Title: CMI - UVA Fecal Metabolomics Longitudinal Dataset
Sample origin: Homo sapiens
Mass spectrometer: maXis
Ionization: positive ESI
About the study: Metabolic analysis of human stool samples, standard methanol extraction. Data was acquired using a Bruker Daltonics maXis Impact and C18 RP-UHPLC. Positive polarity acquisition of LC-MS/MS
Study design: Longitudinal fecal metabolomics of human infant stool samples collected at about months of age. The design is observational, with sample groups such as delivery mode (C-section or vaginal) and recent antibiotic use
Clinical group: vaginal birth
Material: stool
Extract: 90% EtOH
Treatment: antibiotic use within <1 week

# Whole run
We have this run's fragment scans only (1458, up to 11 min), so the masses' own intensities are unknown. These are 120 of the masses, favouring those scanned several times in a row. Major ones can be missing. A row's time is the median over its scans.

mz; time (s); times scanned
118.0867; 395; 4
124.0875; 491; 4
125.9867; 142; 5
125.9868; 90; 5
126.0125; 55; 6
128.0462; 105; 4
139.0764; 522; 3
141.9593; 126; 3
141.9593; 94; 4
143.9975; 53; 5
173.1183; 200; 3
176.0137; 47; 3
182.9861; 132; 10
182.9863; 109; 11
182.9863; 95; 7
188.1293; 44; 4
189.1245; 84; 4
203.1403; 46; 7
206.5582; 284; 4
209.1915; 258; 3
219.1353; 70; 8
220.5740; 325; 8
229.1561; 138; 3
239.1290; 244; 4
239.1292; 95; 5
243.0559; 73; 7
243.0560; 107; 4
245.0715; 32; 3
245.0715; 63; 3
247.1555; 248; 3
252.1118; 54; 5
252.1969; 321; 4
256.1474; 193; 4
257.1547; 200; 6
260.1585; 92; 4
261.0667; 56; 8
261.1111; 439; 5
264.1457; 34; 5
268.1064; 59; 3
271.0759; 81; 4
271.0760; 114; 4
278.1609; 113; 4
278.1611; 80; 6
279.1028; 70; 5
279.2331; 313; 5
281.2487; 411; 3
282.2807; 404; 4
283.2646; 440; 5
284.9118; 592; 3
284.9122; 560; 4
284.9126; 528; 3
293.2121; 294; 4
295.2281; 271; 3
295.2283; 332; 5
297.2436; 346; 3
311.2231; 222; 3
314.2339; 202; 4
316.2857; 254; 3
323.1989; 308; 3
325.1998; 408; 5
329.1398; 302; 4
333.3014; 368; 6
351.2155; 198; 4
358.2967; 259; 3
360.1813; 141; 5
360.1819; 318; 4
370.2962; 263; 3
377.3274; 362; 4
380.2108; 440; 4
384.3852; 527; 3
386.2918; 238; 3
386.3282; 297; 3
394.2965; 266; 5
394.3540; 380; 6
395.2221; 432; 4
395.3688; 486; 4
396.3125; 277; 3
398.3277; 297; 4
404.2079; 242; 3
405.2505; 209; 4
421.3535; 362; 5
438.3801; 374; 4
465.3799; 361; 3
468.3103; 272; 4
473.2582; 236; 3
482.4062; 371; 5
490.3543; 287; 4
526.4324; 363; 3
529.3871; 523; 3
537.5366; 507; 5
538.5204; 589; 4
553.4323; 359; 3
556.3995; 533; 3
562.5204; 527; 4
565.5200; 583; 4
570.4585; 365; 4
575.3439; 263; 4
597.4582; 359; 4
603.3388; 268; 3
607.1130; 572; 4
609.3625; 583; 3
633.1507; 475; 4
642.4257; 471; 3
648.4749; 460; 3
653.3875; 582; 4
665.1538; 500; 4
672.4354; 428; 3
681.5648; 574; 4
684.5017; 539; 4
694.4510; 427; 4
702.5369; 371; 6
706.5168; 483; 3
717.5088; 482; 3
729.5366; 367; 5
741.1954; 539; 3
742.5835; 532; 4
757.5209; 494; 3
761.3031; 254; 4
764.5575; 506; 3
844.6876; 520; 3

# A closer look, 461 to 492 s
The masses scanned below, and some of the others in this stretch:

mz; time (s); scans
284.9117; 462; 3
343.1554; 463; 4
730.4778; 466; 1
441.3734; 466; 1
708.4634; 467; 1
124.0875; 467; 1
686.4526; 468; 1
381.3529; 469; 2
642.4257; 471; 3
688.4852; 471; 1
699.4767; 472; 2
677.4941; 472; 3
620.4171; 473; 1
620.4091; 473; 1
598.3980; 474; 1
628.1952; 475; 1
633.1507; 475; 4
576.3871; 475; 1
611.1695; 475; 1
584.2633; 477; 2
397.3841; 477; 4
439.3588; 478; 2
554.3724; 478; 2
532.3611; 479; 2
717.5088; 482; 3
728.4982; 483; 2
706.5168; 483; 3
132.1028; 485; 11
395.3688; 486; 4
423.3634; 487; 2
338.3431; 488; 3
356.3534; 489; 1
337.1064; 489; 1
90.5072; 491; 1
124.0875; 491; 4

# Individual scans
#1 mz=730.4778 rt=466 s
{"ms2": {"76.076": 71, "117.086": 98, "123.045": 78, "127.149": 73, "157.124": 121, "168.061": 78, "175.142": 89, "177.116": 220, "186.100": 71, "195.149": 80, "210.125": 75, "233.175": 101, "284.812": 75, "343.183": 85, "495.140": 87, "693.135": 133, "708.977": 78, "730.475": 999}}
Small ions: 157.124 C9H17O2+, 127.149 C9H19+, 123.045 C7H7O2+, 76.076 C3H10NO+. Formula: undetermined. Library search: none.

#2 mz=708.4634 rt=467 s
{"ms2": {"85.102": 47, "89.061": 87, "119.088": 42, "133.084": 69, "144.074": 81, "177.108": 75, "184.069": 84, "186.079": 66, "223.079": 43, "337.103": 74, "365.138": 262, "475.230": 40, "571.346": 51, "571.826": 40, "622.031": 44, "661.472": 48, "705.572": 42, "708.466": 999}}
Small ions: 89.061 C4H9O2+, 85.102 C6H13+. Commonly read as 89.061 (polyethylene glycol unit), though other structures fit. Formula: undetermined. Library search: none.

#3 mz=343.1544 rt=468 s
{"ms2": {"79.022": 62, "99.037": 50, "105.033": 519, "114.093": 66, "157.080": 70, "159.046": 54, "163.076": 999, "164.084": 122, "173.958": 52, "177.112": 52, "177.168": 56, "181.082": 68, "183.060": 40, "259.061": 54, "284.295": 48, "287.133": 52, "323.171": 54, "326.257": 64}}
[M+H]+ of C20H22O5; a weak lead is Di(propylene glycol) dibenzoate, CC(COCC(C)OC(=O)c1ccccc1)OC(=O)c1ccccc1 or something close to it. A better scan would help confirm this.
Ranked candidates for C20H22O5 [M+H]+: Di(propylene glycol) dibenzoate, CC(COCC(C)OC(=O)c1ccccc1)OC(=O)c1ccccc1: 35% | 2-(2-benzoyloxypropoxy)propyl benzoate, CC(COC(=O)c1ccccc1)OCC(C)OC(=O)c1ccccc1: 16% | 3-(3-benzoyloxypropoxy)propyl benzoate, O=C(OCCCOCCCOC(=O)c1ccccc1)c1ccccc1: 8% | none of these: 41%
Annotated peaks: 259.061: C14H11O5+ (loss of C6H12) | 164.084: C10H12O2+• | 163.076: C10H11O2+ | 105.033: C7H5O+

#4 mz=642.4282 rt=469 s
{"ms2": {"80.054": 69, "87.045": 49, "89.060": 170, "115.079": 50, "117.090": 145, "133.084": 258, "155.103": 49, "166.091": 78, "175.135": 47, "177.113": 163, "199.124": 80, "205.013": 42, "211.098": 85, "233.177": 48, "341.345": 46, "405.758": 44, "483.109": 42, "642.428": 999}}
Small ions: 89.060 C4H9O2+, 87.045 C4H7O2+. Commonly read as 89.060 (polyethylene glycol unit), though other structures fit. Formula: undetermined. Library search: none.

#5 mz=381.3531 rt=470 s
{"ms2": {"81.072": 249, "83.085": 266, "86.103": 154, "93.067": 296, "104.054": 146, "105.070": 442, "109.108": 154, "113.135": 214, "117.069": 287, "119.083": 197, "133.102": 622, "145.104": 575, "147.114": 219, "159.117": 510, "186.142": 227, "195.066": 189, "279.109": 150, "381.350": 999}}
Small ions: 159.117 C12H15+, 133.102 C10H13+, 105.070 C8H9+. Formula: undetermined. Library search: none.

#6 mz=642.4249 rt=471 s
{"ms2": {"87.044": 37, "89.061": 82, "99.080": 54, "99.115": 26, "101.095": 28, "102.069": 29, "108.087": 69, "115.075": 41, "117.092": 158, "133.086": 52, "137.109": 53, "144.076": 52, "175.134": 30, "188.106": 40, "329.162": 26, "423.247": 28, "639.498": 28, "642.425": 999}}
Small ions: 137.109 C8H13N2+, 117.092 C6H13O2+, 89.061 C4H9O2+, 87.044 C4H7O2+. Commonly read as 89.061 (polyethylene glycol unit), though other structures fit. Formula: undetermined. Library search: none.

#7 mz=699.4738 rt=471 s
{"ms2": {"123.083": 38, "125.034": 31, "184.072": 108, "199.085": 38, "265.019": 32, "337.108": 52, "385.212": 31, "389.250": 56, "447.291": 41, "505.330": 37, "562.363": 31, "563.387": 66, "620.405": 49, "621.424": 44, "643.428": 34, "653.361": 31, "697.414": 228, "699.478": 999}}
Neutral losses: C6H6 to 621.424. Small ions: 125.034 C5H5N2O2+. Formula: undetermined. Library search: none.

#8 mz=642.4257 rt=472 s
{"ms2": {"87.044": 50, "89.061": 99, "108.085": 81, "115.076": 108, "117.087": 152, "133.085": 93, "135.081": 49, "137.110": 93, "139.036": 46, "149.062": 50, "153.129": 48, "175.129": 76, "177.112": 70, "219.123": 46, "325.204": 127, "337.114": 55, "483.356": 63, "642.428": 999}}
Small ions: 153.129 C10H17O+, 115.076 C6H11O2+, 89.061 C4H9O2+, 87.044 C4H7O2+. Commonly read as 89.061 (polyethylene glycol unit), though other structures fit. Formula: undetermined. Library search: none.

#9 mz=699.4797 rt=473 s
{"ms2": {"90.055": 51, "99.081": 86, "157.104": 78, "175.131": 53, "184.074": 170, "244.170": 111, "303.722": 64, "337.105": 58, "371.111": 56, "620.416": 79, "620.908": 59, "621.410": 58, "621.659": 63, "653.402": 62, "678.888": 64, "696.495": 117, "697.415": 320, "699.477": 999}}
Small ions: 99.081 C6H11O+, 90.055 C3H8NO2+. Formula: undetermined. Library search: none.

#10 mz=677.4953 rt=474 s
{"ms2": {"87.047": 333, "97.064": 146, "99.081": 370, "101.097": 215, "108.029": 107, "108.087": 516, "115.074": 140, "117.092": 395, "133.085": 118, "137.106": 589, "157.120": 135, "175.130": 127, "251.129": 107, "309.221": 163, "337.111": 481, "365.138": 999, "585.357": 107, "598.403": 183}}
Small ions: 117.092 C6H13O2+, 101.097 C6H13O+, 99.081 C6H11O+. Formula: undetermined. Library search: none.

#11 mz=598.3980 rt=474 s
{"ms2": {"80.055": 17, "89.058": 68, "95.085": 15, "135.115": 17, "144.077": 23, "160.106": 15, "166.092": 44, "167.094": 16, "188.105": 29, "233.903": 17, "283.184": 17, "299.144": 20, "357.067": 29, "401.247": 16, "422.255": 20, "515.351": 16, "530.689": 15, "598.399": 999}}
Small ions: 95.085 C7H11+. Formula: undetermined. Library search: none.

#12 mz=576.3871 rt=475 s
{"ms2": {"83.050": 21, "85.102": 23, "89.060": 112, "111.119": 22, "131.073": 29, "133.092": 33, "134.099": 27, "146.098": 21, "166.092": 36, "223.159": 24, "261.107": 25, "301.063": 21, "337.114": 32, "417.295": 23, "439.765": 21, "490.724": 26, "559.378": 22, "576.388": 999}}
Small ions: 146.098 C10H12N+, 89.060 C4H9O2+, 85.102 C6H13+, 83.050 C5H7O+. Commonly read as 89.060 (polyethylene glycol unit), though other structures fit. Formula: undetermined. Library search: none.

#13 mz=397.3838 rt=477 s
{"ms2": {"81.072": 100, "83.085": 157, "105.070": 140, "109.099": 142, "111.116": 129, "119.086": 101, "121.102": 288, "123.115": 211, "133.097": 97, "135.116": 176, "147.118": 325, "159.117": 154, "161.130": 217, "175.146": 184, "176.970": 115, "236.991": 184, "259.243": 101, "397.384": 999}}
The ion is C29H49+.

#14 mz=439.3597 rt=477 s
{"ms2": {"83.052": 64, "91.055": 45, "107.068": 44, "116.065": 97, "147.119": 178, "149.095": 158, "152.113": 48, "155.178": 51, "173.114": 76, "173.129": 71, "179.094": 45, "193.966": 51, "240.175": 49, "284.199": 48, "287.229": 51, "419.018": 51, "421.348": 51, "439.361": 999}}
Best ion formula, uncertain: C30H47O2+.

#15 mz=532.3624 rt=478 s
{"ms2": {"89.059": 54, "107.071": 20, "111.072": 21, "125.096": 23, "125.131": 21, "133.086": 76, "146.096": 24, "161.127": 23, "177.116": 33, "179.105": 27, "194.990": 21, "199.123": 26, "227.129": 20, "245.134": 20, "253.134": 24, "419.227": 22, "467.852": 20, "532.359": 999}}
Small ions: 146.096 C10H12N+, 107.071 C4H11O3+, 89.059 C4H9O2+. Commonly read as 89.059 (polyethylene glycol unit), though other structures fit. Formula: undetermined. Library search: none.

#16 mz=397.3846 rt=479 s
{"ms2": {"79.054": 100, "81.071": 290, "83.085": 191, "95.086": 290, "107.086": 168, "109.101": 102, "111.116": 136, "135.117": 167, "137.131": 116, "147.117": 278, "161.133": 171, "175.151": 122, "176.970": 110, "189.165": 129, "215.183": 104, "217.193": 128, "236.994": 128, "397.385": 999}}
The ion is C29H49+.

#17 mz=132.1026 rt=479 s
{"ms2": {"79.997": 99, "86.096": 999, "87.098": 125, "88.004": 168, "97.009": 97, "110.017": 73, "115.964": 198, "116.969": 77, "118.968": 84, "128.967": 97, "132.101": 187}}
[M+H]+ of C6H13NO2; a weak lead is Leucine, CC(C)CC(N)C(=O)O or something close to it. Likely class: Carboxylic acids and derivatives.
Annotated peaks: 132.101: precursor | 86.096: C5H12N+ (loss of CH2O2)

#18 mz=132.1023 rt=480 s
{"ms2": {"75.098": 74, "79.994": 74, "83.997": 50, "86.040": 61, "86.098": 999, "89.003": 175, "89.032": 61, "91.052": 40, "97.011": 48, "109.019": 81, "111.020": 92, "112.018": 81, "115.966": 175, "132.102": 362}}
The ion is C6H14NO2+. A better scan would help confirm this.

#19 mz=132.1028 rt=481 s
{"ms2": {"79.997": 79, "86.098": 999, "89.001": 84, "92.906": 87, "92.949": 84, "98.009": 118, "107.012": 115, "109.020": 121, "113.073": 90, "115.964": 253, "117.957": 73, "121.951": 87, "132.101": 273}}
Likely formula C6H13NO2 ([M+H]+, ion C6H14NO2+). Likely class: Carboxylic acids and derivatives. A better scan would help confirm this.
Ranked candidates for C6H13NO2 [M+H]+: Leucine, CC(C)CC(N)C(=O)O: 16% | Isoleucine, CCC(C)C(N)C(=O)O: 4% | none of these: 80%
Annotated peaks: 132.101: precursor | 86.098: C5H12N+ (loss of CH2O2)

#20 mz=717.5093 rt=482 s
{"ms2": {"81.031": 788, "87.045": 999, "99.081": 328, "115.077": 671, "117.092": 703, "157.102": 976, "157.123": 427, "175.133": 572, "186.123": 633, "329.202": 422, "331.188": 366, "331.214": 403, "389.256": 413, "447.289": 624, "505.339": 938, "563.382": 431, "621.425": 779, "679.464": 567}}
Small ions: 157.123 C9H17O2+, 157.102 C12H13+, 117.092 C6H13O2+, 99.081 C6H11O+, 87.045 C4H7O2+. Formula: undetermined. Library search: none.

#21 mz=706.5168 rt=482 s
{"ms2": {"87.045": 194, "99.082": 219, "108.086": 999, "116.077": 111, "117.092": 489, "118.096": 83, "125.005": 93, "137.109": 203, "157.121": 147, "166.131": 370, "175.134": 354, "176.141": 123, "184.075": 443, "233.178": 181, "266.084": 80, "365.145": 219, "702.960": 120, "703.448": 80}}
Small ions: 137.109 C8H13N2+, 117.092 C6H13O2+, 99.082 C6H11O+, 87.045 C4H7O2+. Formula: undetermined. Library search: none.

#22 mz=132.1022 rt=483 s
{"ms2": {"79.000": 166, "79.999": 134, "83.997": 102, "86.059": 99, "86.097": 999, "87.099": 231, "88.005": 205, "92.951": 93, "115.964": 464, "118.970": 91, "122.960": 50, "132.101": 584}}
Likely formula C6H13NO2 ([M+H]+, ion C6H14NO2+).

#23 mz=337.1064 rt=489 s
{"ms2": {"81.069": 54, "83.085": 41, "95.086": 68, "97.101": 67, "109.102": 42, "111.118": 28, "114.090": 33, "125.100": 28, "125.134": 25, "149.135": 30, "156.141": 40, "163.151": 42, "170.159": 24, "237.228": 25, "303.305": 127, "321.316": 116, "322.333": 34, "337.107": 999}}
Best ion formula, uncertain: C18H18NaO5+. A better scan would help confirm this.

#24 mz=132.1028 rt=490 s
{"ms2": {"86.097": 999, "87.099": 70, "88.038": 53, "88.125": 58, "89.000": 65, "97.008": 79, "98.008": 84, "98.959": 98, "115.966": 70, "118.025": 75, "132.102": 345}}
[M+H]+ of C6H13NO2; a weak lead is Leucine, CC(C)CC(N)C(=O)O or something close to it. Likely class: Carboxylic acids and derivatives.
Annotated peaks: 132.102: precursor | 86.097: C5H12N+ (loss of CH2O2)

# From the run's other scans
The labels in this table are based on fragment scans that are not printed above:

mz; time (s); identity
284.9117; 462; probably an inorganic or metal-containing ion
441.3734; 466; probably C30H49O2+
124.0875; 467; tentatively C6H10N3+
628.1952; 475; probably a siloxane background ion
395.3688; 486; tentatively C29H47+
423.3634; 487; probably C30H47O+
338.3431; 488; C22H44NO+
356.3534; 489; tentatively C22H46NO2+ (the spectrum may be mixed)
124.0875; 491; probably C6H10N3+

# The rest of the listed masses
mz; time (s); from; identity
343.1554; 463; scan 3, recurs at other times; tentatively Di(propylene glycol) dibenzoate or an isomer, C20H22O5 [M+H]+, usually a lab contaminant (perhaps background, or a peak's tail)
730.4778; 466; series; probably an ethoxylated polymer, one of a series 44.026 Da apart in neutral mass
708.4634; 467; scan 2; unlabelled
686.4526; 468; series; probably an ethoxylated polymer, one of a series 44.026 Da apart in neutral mass
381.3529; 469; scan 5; unlabelled
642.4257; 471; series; probably an ethoxylated polymer, one of a series 44.026 Da apart in neutral mass
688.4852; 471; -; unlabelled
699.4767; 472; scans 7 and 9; unlabelled
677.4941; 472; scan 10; unlabelled
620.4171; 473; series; probably an ethoxylated polymer, one of a series 44.026 Da apart in neutral mass
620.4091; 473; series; probably an ethoxylated polymer, one of a series 44.026 Da apart in neutral mass
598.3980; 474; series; probably an ethoxylated polymer, one of a series 44.026 Da apart in neutral mass
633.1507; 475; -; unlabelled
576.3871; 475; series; probably an ethoxylated polymer, one of a series 44.026 Da apart in neutral mass
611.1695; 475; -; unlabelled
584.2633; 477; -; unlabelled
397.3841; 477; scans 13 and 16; probably C29H49+
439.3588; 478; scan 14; tentatively C30H47O2+
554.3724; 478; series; probably an ethoxylated polymer, one of a series 44.026 Da apart in neutral mass
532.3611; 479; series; probably an ethoxylated polymer, one of a series 44.026 Da apart in neutral mass
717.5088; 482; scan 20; unlabelled
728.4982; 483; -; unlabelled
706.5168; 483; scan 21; unlabelled
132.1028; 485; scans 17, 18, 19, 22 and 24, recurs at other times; tentatively Leucine or an isomer, C6H13NO2 [M+H]+ (perhaps background, or a peak's tail)
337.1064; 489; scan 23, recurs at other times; tentatively C18H18NaO5+ (perhaps background, or a peak's tail)
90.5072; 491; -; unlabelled